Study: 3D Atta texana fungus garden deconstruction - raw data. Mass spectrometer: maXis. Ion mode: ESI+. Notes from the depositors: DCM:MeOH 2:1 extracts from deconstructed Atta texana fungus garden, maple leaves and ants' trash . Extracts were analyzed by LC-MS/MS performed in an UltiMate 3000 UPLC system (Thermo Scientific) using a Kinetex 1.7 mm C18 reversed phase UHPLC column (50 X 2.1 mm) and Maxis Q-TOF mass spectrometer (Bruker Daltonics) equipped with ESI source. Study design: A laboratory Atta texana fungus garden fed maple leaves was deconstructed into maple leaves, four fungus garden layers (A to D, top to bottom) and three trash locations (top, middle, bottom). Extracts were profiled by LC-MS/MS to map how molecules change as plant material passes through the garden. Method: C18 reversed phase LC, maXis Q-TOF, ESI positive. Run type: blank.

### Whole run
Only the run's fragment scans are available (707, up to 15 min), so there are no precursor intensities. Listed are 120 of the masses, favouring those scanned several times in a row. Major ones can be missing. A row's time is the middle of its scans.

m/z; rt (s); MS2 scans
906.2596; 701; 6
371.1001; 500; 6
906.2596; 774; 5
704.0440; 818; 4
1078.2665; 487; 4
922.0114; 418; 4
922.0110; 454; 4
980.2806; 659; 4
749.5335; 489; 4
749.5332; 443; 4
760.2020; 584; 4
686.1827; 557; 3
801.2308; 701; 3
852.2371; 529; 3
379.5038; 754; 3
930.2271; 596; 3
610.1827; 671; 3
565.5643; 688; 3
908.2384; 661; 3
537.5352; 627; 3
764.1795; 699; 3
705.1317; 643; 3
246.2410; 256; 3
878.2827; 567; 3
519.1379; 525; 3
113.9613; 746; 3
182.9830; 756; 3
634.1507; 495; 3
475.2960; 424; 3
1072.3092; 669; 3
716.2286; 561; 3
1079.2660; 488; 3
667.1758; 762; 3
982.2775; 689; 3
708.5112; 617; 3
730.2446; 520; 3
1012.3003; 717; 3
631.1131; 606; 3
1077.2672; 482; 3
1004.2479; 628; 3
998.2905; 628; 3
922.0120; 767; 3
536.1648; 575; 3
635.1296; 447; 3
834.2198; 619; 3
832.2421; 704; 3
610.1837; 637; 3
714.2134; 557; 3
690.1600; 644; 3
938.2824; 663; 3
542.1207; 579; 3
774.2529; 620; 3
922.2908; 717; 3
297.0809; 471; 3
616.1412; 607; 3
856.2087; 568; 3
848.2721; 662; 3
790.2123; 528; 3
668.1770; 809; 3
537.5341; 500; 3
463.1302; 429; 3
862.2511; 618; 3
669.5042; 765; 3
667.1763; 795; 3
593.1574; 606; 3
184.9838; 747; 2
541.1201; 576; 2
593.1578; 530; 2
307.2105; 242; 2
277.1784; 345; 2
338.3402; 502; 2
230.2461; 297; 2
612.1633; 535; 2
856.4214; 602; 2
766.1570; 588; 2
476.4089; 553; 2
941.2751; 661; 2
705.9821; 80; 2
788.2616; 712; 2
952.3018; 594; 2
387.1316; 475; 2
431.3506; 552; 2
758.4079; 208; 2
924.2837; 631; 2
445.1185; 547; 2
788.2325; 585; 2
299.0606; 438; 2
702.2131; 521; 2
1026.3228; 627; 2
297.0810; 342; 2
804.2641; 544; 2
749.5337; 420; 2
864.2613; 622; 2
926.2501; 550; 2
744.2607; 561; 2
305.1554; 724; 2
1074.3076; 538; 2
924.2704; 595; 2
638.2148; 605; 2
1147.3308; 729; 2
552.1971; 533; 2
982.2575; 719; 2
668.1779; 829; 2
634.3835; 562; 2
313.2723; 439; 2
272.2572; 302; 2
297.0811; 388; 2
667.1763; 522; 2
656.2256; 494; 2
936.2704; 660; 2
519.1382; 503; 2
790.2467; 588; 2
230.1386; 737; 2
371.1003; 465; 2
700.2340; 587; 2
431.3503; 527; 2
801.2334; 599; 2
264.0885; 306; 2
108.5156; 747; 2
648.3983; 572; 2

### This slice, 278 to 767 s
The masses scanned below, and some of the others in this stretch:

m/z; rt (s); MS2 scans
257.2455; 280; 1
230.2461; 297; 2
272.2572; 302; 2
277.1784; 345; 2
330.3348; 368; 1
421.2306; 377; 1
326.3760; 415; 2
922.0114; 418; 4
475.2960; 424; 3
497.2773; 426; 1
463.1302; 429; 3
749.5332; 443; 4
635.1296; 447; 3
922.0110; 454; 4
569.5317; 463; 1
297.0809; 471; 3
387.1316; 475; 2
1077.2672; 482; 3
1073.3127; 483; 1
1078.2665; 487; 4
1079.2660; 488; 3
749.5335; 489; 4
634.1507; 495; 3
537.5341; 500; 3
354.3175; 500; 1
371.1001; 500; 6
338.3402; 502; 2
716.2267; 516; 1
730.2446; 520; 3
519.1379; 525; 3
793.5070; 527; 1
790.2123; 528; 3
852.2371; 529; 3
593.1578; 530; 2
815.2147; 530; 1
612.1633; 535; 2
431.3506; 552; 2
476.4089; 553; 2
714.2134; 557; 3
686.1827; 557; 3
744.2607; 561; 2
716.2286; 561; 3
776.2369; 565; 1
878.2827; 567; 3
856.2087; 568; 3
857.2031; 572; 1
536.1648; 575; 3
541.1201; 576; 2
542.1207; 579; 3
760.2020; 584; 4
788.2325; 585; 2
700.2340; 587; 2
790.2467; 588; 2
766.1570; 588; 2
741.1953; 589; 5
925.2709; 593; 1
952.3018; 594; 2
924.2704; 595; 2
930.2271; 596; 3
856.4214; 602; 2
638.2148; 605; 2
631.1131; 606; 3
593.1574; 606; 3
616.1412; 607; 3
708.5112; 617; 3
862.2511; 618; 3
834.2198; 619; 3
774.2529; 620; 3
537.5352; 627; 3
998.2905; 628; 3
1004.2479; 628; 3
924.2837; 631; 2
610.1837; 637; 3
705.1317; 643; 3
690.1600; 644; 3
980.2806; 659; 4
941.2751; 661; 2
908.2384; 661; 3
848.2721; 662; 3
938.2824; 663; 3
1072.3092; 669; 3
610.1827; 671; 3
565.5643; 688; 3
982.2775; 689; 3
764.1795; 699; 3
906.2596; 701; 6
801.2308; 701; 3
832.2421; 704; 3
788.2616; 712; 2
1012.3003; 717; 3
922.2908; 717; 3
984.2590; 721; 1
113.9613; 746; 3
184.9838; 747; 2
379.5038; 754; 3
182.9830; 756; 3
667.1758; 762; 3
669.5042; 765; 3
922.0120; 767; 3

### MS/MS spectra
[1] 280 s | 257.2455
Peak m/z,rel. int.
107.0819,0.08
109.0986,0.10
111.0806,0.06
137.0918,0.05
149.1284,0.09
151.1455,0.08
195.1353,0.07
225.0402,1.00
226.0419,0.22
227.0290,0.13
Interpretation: Tentative composition C16H33O2+. This spectrum alone may not be enough to confirm it. Some main peaks are unassigned, so the spectrum may be mixed.

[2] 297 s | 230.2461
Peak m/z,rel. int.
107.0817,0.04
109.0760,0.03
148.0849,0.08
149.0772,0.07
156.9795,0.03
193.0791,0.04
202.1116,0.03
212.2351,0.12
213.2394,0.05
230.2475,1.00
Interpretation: Tentative composition C14H32NO+. This scan alone may not settle the call.

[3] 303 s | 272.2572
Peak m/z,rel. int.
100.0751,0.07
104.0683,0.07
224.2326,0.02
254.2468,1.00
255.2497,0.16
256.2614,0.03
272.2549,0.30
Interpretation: The ion is C16H34NO2+. This scan alone may not settle the call.
Peaks:
  254.2468 = C16H32NO+ (H2O lost)
  100.0751 = C5H10NO+

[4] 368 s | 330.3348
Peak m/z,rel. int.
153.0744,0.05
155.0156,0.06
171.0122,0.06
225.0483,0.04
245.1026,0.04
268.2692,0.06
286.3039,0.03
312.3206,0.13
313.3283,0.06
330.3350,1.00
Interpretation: Tentative composition C20H44NO2+. This scan alone may not settle the call.

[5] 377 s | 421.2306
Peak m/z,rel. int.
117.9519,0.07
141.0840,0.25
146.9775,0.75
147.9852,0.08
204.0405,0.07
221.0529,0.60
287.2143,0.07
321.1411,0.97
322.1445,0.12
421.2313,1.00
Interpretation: [M+Na]+ of C18H39O7P; best candidate, uncertain: Tri(butoxyethyl)phosphate, CCCCOCCOP(=O)(OCCOCCCC)OCCOCCCC.

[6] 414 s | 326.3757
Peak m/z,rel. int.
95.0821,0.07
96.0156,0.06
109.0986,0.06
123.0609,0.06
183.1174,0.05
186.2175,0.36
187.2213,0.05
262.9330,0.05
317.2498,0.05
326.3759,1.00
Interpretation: The ion is C22H48N+. This scan alone may not settle the call.

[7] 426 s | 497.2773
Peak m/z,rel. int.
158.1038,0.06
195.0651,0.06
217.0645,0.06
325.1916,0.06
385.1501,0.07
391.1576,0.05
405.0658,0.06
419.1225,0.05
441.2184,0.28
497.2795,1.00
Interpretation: Likely formula C28H43O4P ([M+Na]+, ion C28H43NaO4P+). Likely class: Organic phosphoric acids and derivatives. This ion alone may not settle the call.
Peaks:
  497.2795 = C28H43NaO4P+ (precursor)
  441.2184 = C24H35NaO4P+ (C4H8 lost)
  217.0645 = C16H9O+

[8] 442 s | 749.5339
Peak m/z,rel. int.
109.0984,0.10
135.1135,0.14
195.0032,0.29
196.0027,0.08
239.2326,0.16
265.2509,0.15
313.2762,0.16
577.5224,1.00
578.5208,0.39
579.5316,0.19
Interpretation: Tentative composition C40H78O10P+. This scan alone may not settle the call.

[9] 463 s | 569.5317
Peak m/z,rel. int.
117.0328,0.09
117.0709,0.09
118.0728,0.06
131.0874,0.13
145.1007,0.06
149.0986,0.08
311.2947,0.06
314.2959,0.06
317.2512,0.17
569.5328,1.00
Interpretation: Fragments with one fitting formula: 145.1007 C11H13+.

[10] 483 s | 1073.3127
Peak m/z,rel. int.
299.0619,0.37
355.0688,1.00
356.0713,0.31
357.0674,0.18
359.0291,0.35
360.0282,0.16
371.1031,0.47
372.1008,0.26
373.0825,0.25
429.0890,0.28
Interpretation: Reads as siloxane background ion.

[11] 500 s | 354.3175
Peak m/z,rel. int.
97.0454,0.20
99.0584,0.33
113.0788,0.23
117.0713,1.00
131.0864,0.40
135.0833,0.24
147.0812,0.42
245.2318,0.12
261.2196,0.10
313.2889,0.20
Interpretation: No confident match or formula.

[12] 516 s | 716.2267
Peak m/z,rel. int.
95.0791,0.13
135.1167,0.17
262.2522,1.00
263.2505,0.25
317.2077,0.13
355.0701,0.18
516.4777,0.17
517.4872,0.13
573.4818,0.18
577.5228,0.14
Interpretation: Fragments with one fitting formula: 135.1167 C10H15+.

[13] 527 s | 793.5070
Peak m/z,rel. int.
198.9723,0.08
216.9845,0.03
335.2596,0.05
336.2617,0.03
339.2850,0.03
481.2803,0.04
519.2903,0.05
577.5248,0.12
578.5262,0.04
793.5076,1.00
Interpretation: No annotation.

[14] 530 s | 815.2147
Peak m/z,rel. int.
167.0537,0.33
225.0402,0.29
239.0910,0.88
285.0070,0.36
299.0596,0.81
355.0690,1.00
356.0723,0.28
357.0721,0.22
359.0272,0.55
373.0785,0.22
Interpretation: Reads as siloxane background ion.

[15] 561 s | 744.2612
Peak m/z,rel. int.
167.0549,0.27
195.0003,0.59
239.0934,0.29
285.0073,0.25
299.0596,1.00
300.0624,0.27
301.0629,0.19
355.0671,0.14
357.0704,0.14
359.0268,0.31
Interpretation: Reads as siloxane background ion. This scan alone may not settle the call.

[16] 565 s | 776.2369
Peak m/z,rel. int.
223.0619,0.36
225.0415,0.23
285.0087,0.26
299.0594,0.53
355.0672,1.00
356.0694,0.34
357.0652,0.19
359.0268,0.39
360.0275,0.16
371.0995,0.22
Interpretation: Reads as siloxane background ion.

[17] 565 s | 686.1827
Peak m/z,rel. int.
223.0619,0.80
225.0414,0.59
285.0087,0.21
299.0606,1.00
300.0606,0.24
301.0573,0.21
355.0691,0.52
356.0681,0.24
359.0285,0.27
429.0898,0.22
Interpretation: Reads as siloxane background ion.

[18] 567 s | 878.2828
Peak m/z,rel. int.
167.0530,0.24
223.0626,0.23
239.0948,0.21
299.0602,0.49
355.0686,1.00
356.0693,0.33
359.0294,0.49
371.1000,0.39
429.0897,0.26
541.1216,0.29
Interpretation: Reads as siloxane background ion.

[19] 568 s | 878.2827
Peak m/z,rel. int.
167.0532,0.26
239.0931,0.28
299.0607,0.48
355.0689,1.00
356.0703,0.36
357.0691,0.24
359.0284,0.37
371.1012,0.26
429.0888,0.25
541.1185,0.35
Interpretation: Reads as siloxane background ion.

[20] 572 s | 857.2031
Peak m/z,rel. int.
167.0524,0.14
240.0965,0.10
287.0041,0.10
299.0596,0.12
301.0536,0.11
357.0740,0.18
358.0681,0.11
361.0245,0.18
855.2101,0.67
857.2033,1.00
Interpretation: Not annotated.

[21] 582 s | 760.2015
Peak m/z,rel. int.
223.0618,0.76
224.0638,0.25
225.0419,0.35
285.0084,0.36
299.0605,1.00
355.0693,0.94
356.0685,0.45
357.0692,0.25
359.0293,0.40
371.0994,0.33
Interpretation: Reads as siloxane background ion.

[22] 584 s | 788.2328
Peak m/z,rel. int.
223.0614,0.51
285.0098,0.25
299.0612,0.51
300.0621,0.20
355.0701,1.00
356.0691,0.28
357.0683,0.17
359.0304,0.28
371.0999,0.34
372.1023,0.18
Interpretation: Reads as siloxane background ion.

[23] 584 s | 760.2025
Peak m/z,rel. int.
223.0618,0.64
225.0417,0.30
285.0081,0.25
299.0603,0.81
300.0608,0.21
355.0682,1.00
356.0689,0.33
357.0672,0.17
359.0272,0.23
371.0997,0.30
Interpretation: Reads as siloxane background ion.

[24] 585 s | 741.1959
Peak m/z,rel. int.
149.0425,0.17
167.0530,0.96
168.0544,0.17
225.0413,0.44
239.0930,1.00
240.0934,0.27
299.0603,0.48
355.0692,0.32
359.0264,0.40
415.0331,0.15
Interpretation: Reads as siloxane background ion.

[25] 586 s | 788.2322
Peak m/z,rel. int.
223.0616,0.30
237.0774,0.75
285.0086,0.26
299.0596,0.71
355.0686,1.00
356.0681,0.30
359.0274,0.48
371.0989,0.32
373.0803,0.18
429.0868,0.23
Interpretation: Reads as siloxane background ion.

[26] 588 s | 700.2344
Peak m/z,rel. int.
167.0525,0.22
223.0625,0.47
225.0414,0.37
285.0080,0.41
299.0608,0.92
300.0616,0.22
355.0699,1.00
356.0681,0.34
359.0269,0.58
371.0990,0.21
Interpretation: Reads as siloxane background ion.

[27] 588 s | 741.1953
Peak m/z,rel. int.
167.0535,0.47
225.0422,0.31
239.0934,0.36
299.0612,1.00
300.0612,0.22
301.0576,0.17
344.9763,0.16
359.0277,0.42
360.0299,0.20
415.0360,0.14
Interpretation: Reads as siloxane background ion.

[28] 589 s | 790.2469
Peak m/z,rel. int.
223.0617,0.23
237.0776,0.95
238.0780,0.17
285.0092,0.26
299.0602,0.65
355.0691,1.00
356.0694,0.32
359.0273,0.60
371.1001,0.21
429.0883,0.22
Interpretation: Reads as siloxane background ion.

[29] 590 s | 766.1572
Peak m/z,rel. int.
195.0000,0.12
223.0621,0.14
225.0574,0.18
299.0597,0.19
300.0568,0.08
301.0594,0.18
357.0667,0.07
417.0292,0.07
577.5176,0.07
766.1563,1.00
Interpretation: No annotation.

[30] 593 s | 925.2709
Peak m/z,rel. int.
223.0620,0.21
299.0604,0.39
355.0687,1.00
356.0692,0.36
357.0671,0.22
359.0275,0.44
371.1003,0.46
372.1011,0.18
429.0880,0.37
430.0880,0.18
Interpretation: Reads as siloxane background ion.

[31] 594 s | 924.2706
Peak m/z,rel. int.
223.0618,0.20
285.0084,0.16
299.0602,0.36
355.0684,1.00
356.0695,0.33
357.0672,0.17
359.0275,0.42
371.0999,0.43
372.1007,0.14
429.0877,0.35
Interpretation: Reads as siloxane background ion.

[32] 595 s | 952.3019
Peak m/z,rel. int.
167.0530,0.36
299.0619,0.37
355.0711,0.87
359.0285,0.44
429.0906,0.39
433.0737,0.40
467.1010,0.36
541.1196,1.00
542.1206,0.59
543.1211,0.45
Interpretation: Reads as siloxane background ion. This scan alone may not settle the call.

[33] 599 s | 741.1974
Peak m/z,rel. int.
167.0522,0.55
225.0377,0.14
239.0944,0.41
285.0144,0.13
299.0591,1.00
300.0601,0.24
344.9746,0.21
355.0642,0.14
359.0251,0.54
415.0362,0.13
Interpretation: Reads as siloxane background ion.

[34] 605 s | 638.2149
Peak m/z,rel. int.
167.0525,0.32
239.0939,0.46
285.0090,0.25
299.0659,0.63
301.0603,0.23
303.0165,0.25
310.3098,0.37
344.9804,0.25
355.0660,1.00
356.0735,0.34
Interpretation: Reads as siloxane background ion. This scan alone may not settle the call.

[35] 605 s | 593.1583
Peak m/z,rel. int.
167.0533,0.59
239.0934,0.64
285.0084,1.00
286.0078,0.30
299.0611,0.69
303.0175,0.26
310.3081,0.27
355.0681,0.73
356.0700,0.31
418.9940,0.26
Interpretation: Reads as siloxane background ion.

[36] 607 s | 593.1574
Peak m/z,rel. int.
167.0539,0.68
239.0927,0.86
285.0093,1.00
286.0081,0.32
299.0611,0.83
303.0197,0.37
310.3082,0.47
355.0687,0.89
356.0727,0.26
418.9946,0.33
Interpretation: Reads as siloxane background ion.

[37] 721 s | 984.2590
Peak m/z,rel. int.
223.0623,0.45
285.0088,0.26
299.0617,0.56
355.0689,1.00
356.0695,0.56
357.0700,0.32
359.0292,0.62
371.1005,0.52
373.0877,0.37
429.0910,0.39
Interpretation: Reads as siloxane background ion.

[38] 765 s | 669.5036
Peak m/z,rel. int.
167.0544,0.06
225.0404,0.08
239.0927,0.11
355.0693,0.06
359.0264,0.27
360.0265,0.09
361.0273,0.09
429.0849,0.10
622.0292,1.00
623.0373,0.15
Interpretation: Reads as siloxane background ion. This scan alone may not settle the call.

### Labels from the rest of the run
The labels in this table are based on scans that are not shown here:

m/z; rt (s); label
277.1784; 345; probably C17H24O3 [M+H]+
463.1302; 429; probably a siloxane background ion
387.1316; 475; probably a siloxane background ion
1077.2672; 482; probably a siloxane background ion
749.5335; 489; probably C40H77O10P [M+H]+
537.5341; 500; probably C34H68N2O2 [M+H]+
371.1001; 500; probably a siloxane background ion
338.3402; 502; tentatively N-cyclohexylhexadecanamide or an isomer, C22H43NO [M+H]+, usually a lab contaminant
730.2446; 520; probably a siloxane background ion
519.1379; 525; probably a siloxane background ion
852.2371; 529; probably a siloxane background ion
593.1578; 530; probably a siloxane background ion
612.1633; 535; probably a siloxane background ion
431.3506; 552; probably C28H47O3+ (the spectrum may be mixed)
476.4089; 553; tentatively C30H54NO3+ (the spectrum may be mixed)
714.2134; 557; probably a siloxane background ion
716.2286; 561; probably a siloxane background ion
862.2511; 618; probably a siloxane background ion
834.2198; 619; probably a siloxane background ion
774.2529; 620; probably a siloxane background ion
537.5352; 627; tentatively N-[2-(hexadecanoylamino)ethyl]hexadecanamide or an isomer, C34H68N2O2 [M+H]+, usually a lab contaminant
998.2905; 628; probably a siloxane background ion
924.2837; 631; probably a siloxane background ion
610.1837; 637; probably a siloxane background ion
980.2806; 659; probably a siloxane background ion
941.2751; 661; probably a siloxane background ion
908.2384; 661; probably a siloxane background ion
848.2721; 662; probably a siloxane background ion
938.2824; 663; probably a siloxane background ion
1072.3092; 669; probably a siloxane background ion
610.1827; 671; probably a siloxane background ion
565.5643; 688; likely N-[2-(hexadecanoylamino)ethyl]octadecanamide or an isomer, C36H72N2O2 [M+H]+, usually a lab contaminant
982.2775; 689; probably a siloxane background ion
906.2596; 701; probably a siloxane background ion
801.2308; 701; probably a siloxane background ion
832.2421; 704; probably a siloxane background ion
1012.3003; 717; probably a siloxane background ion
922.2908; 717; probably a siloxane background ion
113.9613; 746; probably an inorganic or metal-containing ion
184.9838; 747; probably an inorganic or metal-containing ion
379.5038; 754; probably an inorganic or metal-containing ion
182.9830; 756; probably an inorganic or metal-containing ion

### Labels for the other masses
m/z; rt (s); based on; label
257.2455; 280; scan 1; tentatively C16H33O2+ (the spectrum may be mixed)
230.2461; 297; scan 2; tentatively C14H32NO+
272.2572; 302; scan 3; probably C16H34NO2+
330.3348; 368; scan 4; tentatively C20H44NO2+
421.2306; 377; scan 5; tentatively Tri(butoxyethyl)phosphate, C18H39O7P [M+Na]+, usually a lab contaminant
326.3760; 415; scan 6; probably C22H48N+
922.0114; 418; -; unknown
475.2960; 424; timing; probably [M+H]+ of the molecule that gives 497.2773 (C28H43O4P)
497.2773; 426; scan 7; probably C28H43O4P [M+Na]+
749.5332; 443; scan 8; tentatively C40H78O10P+
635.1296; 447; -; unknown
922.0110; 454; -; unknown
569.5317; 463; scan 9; unknown
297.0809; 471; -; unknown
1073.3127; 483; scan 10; probably a siloxane background ion
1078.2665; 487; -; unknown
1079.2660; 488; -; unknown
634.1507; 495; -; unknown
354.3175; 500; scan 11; unknown
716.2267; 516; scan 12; unknown
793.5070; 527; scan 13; unknown
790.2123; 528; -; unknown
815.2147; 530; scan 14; probably a siloxane background ion
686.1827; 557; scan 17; probably a siloxane background ion
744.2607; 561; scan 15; probably a siloxane background ion
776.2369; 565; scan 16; probably a siloxane background ion
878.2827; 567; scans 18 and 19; probably a siloxane background ion
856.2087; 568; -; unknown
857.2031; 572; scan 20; unknown
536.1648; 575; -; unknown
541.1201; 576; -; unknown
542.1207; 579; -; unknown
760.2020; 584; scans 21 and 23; probably a siloxane background ion
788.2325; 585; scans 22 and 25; probably a siloxane background ion
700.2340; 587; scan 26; probably a siloxane background ion
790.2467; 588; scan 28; probably a siloxane background ion
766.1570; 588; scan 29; unknown
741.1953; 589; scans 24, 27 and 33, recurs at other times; probably a siloxane background ion (perhaps background, or a peak's tail)
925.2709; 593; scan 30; probably a siloxane background ion
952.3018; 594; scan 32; probably a siloxane background ion
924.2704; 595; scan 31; probably a siloxane background ion
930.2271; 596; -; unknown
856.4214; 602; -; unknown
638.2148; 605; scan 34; probably a siloxane background ion
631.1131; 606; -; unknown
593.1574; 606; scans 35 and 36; probably a siloxane background ion
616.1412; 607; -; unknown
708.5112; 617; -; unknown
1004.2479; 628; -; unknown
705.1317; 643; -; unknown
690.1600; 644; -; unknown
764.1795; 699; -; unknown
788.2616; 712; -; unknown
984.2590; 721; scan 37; probably a siloxane background ion
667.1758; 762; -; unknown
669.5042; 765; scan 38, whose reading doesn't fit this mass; unknown
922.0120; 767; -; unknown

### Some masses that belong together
- At 426 s, 2 masses probably come from one molecule, C28H43O4P: 497.2773 [M+Na]+ and 475.2960 [M+H]+.